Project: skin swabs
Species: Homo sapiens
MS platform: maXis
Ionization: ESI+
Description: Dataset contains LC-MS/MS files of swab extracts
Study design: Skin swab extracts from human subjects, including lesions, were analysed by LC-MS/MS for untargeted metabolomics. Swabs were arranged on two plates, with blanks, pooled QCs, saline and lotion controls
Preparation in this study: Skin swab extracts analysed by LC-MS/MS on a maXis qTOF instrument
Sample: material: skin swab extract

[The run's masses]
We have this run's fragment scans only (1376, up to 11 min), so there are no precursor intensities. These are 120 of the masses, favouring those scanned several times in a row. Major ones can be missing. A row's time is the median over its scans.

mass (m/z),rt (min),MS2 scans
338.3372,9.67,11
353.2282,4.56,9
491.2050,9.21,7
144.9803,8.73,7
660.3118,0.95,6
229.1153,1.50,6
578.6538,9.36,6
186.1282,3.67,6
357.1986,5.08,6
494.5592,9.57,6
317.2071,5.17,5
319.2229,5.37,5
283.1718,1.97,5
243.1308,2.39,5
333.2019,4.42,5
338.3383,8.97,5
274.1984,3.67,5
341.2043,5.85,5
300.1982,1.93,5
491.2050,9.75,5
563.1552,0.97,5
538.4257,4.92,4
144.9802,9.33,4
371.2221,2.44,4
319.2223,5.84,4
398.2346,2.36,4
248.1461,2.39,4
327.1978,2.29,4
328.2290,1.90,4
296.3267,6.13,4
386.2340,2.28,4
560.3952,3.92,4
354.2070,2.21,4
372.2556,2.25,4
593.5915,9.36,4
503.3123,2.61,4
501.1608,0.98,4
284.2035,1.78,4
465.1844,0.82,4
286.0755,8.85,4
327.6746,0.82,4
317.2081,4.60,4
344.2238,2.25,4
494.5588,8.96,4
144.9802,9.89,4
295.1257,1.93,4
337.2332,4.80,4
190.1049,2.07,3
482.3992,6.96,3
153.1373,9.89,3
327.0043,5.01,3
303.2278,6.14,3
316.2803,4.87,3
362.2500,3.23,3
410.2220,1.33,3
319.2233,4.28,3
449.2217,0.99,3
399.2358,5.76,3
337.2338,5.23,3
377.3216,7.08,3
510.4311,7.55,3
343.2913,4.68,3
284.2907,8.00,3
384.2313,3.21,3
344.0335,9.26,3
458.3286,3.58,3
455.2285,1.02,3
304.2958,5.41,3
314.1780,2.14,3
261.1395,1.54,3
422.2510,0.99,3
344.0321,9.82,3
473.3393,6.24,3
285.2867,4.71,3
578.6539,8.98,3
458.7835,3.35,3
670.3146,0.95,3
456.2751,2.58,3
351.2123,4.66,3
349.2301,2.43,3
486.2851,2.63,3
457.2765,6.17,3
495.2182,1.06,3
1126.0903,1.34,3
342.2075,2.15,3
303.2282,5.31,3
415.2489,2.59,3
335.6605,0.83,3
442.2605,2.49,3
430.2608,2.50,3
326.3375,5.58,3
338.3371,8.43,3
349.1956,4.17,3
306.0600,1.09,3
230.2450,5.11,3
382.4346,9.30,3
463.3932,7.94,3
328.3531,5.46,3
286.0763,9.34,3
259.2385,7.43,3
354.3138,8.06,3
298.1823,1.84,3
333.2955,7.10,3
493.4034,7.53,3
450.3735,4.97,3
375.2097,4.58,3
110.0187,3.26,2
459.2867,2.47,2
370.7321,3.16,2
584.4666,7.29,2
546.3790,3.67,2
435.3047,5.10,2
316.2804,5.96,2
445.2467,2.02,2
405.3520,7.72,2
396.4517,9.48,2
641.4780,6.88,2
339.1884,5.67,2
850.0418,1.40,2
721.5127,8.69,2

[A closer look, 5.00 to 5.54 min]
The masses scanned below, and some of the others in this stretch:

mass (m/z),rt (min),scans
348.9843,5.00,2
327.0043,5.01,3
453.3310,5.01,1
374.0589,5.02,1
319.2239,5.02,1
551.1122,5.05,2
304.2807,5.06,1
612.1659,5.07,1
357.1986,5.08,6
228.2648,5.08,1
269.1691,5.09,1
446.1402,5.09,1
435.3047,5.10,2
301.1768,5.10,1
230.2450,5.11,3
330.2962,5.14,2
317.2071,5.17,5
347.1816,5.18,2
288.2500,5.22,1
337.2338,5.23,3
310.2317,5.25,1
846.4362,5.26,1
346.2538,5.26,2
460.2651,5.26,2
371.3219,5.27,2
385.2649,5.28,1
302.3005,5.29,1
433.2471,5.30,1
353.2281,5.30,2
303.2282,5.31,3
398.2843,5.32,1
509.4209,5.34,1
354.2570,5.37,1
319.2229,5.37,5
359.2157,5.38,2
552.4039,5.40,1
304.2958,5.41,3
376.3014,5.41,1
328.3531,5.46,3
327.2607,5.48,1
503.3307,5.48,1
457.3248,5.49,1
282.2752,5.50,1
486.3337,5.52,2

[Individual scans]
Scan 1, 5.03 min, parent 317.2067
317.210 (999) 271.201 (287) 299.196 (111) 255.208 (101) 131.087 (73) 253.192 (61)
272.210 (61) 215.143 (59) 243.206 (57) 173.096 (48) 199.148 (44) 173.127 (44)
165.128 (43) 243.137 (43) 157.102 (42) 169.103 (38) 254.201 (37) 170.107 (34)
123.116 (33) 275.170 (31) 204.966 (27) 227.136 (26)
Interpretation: Precursor loses H2O to 299.196, CH2O2 to 271.201, CH2O2 + H2O to 253.192, C2H2O3 to 243.206. Ranked ion formulas (unconfirmed): C15H29N2O5+ 0.72; C18H30NaO3+ 0.13. The first would be C15H28N2O5 as [M+H]+. Assuming C15H29N2O5+: assigned product ions: 299.196 C15H27N2O4+, 271.201 C14H27N2O3+, 255.208 C14H27N2O2+, 253.192 C14H25N2O2+, 243.206 C13H27N2O2+, 227.136 C11H19N2O3+, 173.127 C8H17N2O2+, 173.096 C12H13O+, 165.128 C11H17O+, 157.102 C12H13+, 131.087 C10H11+, 123.116 C9H15+. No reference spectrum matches.

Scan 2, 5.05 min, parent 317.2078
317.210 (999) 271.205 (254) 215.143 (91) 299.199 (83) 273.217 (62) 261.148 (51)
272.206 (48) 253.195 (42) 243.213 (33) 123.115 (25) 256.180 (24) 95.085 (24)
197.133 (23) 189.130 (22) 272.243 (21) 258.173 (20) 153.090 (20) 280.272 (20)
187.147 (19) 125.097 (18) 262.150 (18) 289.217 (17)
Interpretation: Ion C20H29O3+, likely [M+H]+ of C20H28O3; structure open. (p = 0.77).
Peak formulas, by exact mass:
- 95.085 = C7H11+
- 123.115 = C9H15+ loss of C11H14O3
- 125.097 = C8H13O+ loss of C12H16O2
- 153.090 = C9H13O2+ loss of C11H16O
- 187.147 = C14H19+ loss of C6H10O3
- 197.133 = C15H17+ loss of C5H12O3
- 215.143 = C15H19O+ loss of C5H10O2
- 243.213 = C18H27+ loss of C2H2O3
- 253.195 = C19H25+ loss of CH2O2 + H2O
- 261.148 = C16H21O3+ loss of C4H8
- 271.205 = C19H27O+ loss of CH2O2
- 289.217 = C19H29O2+ loss of CO
- 299.199 = C20H27O2+ loss of H2O
- 317.210 = C20H29O3+ (precursor)

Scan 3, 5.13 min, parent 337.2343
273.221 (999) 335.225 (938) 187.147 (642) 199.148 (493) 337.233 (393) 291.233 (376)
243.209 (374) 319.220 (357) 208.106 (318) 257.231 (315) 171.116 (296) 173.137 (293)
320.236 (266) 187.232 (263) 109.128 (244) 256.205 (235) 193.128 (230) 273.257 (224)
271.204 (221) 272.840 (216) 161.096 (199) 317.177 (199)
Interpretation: Ion formula probably C20H33O4+. Much of the strong signal is not assigned to this ion.

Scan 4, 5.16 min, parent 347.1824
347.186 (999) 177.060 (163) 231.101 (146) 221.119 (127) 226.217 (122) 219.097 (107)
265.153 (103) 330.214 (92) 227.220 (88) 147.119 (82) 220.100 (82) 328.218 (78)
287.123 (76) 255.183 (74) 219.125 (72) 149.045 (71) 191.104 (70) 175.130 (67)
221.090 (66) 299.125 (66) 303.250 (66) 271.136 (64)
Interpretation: Ion formula C20H27O5+; adduct and structure open. A better scan would help confirm this.

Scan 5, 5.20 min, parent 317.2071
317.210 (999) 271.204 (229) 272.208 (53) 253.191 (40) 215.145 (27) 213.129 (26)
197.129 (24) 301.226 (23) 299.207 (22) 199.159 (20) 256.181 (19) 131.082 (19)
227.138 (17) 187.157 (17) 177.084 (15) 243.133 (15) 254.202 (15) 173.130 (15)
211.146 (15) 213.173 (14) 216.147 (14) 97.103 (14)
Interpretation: Ion C20H29O3+, likely [M+H]+ of C20H28O3; structure open. A better scan would help confirm this. (p = 0.72).
Peak formulas, by exact mass:
- 211.146 = C16H19+ loss of C4H10O3
- 213.129 = C15H17O+ loss of C5H12O2
- 215.145 = C15H19O+ loss of C5H10O2
- 271.204 = C19H27O+ loss of CH2O2
- 317.210 = C20H29O3+ (precursor)

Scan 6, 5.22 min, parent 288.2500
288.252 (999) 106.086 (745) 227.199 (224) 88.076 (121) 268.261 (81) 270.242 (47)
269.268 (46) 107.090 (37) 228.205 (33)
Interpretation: Lauryl diethanolamide, CCCCCCCCCCCC(=O)N(CCO)CCO or a close isomer (C16H33NO3, [M+H]+). (p = 0.96). Likely class: Fatty Acyls.
Peak formulas, by exact mass:
- 88.076 = C4H10NO+
- 106.086 = C4H12NO2+ loss of C12H22O
- 227.199 = C14H27O2+ loss of C2H7NO
- 270.242 = C16H32NO2+ loss of H2O
- 288.252 = C16H34NO3+ (precursor)
Possible structures for C16H33NO3 [M+H]+ (probability):
- 0.15 Lauryl diethanolamide, CCCCCCCCCCCC(=O)N(CCO)CCO
- 0.85 other

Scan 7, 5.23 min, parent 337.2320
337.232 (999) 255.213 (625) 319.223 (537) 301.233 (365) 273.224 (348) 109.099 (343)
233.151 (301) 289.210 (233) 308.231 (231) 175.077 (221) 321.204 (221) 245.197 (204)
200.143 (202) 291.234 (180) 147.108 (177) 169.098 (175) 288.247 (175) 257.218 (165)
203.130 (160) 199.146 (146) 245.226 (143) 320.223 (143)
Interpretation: Ion formula probably C20H31O4+. What was isolated is the M+2 isotope of that ion.

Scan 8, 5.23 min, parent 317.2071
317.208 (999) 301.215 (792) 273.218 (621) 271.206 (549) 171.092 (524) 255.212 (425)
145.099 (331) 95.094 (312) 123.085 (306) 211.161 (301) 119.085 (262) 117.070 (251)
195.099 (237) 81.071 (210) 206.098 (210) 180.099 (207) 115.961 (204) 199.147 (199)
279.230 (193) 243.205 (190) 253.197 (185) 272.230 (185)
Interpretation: Ion formula probably C20H29O3+. A better scan would help confirm this.

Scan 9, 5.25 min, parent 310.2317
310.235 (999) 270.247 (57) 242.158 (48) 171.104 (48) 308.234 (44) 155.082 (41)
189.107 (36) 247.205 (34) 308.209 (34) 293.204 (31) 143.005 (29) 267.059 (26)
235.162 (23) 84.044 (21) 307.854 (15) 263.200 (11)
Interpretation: Appears at about the same time as scan 6, and together they fit one molecule, C16H33NO3, as [M+H]+ there and [M+Na]+ here. So this ion is probably C16H33NNaO3+.

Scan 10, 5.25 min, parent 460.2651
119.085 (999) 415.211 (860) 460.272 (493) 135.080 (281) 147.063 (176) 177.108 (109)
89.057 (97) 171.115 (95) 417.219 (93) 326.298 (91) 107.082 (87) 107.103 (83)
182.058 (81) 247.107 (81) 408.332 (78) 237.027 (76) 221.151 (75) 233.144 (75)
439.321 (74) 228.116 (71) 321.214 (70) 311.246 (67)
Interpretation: Precursor loses C2H7N to 415.211. No formula scored well. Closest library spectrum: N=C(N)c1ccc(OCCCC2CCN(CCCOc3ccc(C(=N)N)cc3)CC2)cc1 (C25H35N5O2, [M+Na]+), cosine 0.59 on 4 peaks; too weak to name it.

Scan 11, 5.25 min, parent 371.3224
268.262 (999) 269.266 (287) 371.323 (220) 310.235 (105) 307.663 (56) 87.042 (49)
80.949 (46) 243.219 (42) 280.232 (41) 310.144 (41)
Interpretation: Ion formula probably C21H43N2O3+. A better scan would help confirm this. (p = 0.86).
Peak formulas, by exact mass:
- 268.262 = C17H34NO+ loss of C4H9NO2
- 371.323 = C21H43N2O3+ (precursor)

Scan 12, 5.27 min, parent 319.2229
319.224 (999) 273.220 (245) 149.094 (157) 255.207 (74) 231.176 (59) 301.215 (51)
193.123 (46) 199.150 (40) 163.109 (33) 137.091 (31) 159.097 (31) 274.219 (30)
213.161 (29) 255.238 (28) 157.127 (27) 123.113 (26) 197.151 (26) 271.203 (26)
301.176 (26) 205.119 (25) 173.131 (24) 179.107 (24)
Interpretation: Ion C20H31O3+, likely [M+H]+ of C20H30O3; structure open. A better scan would help confirm this. (p = 0.88).
Peak formulas, by exact mass:
- 173.131 = C13H17+ loss of C7H14O3
- 179.107 = C11H15O2+ loss of C9H16O
- 193.123 = C12H17O2+ loss of C8H14O
- 197.151 = C12H21O2+ loss of C8H10O
- 199.150 = C15H19+ loss of C5H12O3
- 231.176 = C16H23O+ loss of C4H8O2
- 255.207 = C19H27+ loss of CH2O2 + H2O
- 271.203 = C19H27O+ loss of CH4O2
- 273.220 = C19H29O+ loss of CH2O2
- 301.215 = C20H29O2+ loss of H2O
- 319.224 = C20H31O3+ (precursor)
Possible structures for C20H30O3 [M+H]+ (probability):
- 0.35 Isosteviol, CC12CCC3C(CCC4C(C)(C(=O)O)CCCC34C)(CC1=O)C2
- 0.20 Steviol, C=C1CC23CCC4C(C)(C(=O)O)CCCC4(C)C2CCC1(O)C3
- 0.06 C=C1CC23CCC4C(C)(C)CCCC4(C(=O)O)C2(O)CCC1C3
- 0.03 CC1(C(=O)O)CCCC2(C)C3CCC4CC35CC4COC(C5)C12
- 0.36 other

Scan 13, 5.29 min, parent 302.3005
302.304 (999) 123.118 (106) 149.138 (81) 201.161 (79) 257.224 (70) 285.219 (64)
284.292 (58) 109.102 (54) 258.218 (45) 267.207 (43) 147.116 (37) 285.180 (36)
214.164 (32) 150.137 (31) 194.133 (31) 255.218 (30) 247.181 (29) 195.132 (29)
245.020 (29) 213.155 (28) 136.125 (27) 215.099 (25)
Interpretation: Precursor loses H2O to 284.292. No formula scored well. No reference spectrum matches.

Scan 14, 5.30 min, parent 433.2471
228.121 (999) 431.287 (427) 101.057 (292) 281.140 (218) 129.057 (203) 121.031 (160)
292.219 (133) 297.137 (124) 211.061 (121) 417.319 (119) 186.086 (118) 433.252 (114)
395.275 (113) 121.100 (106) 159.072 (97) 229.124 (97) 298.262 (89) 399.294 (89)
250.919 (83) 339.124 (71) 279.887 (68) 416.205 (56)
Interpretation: [2M+Na]+ of C9H19NO4; best candidate, uncertain: Dexpanthenol, CC(C)(CO)C(O)C(=O)NCCCO. Another ion of the same compound would help confirm this. (p = 0.54).
Peak formulas, by exact mass:
- 159.072 = C4H12N2NaO3+
- 211.061 = C10H11O5+
- 281.140 = C15H21O5+
- 433.252 = C18H38N2NaO8+ (precursor)

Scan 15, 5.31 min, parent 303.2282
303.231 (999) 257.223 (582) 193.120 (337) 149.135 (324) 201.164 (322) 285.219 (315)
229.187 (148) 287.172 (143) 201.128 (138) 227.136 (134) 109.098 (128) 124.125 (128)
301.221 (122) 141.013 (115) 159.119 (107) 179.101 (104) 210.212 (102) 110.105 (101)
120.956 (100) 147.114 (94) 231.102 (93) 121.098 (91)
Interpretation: Ion formula C20H31O2+; adduct and structure open. A better scan would help confirm this.

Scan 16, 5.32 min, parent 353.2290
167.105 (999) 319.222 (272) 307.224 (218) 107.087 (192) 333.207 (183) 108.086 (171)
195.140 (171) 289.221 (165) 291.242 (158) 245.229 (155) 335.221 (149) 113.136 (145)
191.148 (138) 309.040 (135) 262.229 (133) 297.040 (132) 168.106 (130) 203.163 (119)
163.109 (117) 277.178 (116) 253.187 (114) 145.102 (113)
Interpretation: Ion formula probably C20H33O5+. A better scan would help confirm this. (p = 0.82).
Peak formulas, by exact mass:
- 107.087 = C8H11+
- 145.102 = C11H13+
- 167.105 = C10H15O2+ loss of C10H18O3
- 195.140 = C12H19O2+ loss of C8H14O3
- 203.163 = C11H23O3+ loss of C9H10O2
- 245.229 = C18H29+ loss of C2H4O5
- 277.178 = C17H25O3+ loss of C3H8O2
- 307.224 = C19H31O3+ loss of CH2O2
- 335.221 = C20H31O4+ loss of H2O

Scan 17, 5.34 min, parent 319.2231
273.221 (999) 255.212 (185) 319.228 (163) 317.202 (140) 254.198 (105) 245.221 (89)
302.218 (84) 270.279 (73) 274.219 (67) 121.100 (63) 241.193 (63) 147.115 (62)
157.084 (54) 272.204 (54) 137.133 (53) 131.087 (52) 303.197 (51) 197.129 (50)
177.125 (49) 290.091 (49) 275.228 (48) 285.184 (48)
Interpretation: Ion formula C20H31O3+; adduct and structure open. A better scan would help confirm this. (p = 0.95).
Peak formulas, by exact mass:
- 121.100 = C9H13+ loss of C11H18O3
- 137.133 = C10H17+ loss of C10H14O3
- 147.115 = C11H15+ loss of C9H16O3
- 177.125 = C12H17O+ loss of C8H14O2
- 241.193 = C18H25+ loss of C2H6O3
- 255.212 = C19H27+ loss of CH2O2 + H2O
- 273.221 = C19H29O+ loss of CH2O2
- 285.184 = C19H25O2+
- 303.197 = C19H27O3+ loss of CH4
- 319.228 = C20H31O3+ (precursor)
Possible structures for C20H30O3 [M+H]+ (probability):
- 0.17 Isosteviol, CC12CCC3C(CCC4C(C)(C(=O)O)CCCC34C)(CC1=O)C2
- 0.83 other

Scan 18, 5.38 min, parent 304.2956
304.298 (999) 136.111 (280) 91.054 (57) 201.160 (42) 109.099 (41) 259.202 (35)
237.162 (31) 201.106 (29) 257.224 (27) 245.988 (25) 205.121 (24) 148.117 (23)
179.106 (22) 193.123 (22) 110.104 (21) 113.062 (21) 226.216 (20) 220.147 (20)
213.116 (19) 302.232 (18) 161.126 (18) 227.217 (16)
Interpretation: Ion formula probably C21H38N+. A better scan would help confirm this. (p = 0.79).
Peak formulas, by exact mass:
- 91.054 = C7H7+
- 136.111 = C9H14N+ loss of C12H24
- 304.298 = C21H38N+ (precursor)

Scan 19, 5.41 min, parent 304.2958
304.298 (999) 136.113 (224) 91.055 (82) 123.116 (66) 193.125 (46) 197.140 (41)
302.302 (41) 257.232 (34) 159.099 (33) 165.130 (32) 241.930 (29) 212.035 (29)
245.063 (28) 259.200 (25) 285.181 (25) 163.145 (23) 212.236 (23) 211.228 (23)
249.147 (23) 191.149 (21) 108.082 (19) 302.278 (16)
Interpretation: Ion formula probably C21H38N+. A better scan would help confirm this. (p = 0.80).
Peak formulas, by exact mass:
- 91.055 = C7H7+
- 108.082 = C7H10N+ loss of C14H28
- 123.116 = C9H15+ loss of C12H23N
- 136.113 = C9H14N+ loss of C12H24
- 212.236 = C14H30N+ loss of C7H8
- 304.298 = C21H38N+ (precursor)

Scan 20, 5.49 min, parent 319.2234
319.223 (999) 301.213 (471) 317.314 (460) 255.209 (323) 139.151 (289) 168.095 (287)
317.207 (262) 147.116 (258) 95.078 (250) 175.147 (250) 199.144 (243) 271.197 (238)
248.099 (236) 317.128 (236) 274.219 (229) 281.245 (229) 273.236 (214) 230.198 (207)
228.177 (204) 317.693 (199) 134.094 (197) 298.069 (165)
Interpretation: Ion formula C20H31O3+; adduct and structure open. A better scan would help confirm this. Much of the strong signal is not assigned to this ion.

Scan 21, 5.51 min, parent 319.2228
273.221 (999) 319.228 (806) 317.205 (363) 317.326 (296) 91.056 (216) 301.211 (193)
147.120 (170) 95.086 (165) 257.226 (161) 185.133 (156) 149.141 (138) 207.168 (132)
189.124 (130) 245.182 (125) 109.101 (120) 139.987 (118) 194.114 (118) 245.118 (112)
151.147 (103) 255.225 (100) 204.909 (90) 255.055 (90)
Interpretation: Ion C20H31O3+, likely [M+H]+ of C20H30O3; structure open. A better scan would help confirm this. (p = 0.72).
Peak formulas, by exact mass:
- 91.056 = C7H7+
- 95.086 = C7H11+
- 109.101 = C8H13+
- 151.147 = C11H19+ loss of C9H12O3
- 185.133 = C14H17+ loss of C6H14O3
- 257.226 = C19H29+ loss of CH2O3
- 273.221 = C19H29O+ loss of CH2O2
- 319.228 = C20H31O3+ (precursor)
Possible structures for C20H30O3 [M+H]+ (probability):
- 0.32 Isosteviol, CC12CCC3C(CCC4C(C)(C(=O)O)CCCC34C)(CC1=O)C2
- 0.09 CC1(C=O)CCCC2(C)C1CCC13CC(CCC12)C(C(=O)O)C3
- 0.04 Steviol, C=C1CC23CCC4C(C)(C(=O)O)CCCC4(C)C2CCC1(O)C3
- 0.04 C=C1CCC2C(C)(C(=O)O)CCCC2(C)C1CCC(C=O)=CC
- 0.03 Hymatoxin L, CC1(CCO)CCC2C(=CC3OC(=O)C4(C)CCCC2(C)C34)C1
- 0.48 other

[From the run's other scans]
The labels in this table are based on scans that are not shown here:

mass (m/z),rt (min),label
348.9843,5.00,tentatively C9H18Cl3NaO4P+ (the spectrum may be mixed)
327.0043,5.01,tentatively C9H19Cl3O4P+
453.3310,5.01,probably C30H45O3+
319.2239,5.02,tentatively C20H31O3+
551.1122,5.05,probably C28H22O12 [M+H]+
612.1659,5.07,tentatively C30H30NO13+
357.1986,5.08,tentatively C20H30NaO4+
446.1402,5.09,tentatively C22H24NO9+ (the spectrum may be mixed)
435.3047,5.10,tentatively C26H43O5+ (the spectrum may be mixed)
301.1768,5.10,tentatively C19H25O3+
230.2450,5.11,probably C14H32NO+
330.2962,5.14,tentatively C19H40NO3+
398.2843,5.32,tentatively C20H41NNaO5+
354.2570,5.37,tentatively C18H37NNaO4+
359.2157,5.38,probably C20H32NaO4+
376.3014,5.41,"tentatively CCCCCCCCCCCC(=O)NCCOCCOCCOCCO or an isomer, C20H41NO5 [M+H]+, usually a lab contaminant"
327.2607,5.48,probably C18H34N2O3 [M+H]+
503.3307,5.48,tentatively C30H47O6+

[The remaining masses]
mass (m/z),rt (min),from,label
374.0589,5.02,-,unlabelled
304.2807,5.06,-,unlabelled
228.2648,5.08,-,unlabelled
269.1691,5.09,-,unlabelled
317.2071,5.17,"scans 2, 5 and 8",probably C20H28O3 [M+H]+
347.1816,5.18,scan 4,probably C20H27O5+
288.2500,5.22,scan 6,"Lauryl diethanolamide or an isomer, C16H33NO3 [M+H]+, usually a lab contaminant"
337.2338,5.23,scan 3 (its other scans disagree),tentatively C20H33O4+ (the spectrum may be mixed)
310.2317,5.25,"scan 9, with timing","probably [M+Na]+ of the molecule that gives 288.2500 (Lauryl diethanolamide or an isomer), usually a lab contaminant"
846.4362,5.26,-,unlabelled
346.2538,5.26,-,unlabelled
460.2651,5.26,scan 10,unlabelled
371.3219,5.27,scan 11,tentatively C21H43N2O3+
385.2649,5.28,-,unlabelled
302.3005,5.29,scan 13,unlabelled
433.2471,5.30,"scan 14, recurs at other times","tentatively Dexpanthenol, C9H19NO4 [2M+Na]+ (perhaps background, or a peak's tail)"
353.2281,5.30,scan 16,tentatively C20H33O5+
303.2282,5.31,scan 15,probably C20H31O2+
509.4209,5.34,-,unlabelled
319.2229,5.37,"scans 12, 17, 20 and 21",probably C20H30O3 [M+H]+
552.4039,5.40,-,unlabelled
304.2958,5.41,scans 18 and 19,tentatively C21H38N+
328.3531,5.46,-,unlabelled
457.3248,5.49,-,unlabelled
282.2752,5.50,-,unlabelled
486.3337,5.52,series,"probably a PEG-type polymer or detergent, one of a series 44.026 Da apart in neutral mass"

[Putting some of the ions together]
- At 5.22 min, 2 masses probably come from one molecule, Lauryl diethanolamide or an isomer (C16H33NO3), usually a lab contaminant: 288.2500 [M+H]+ and 310.2317 [M+Na]+.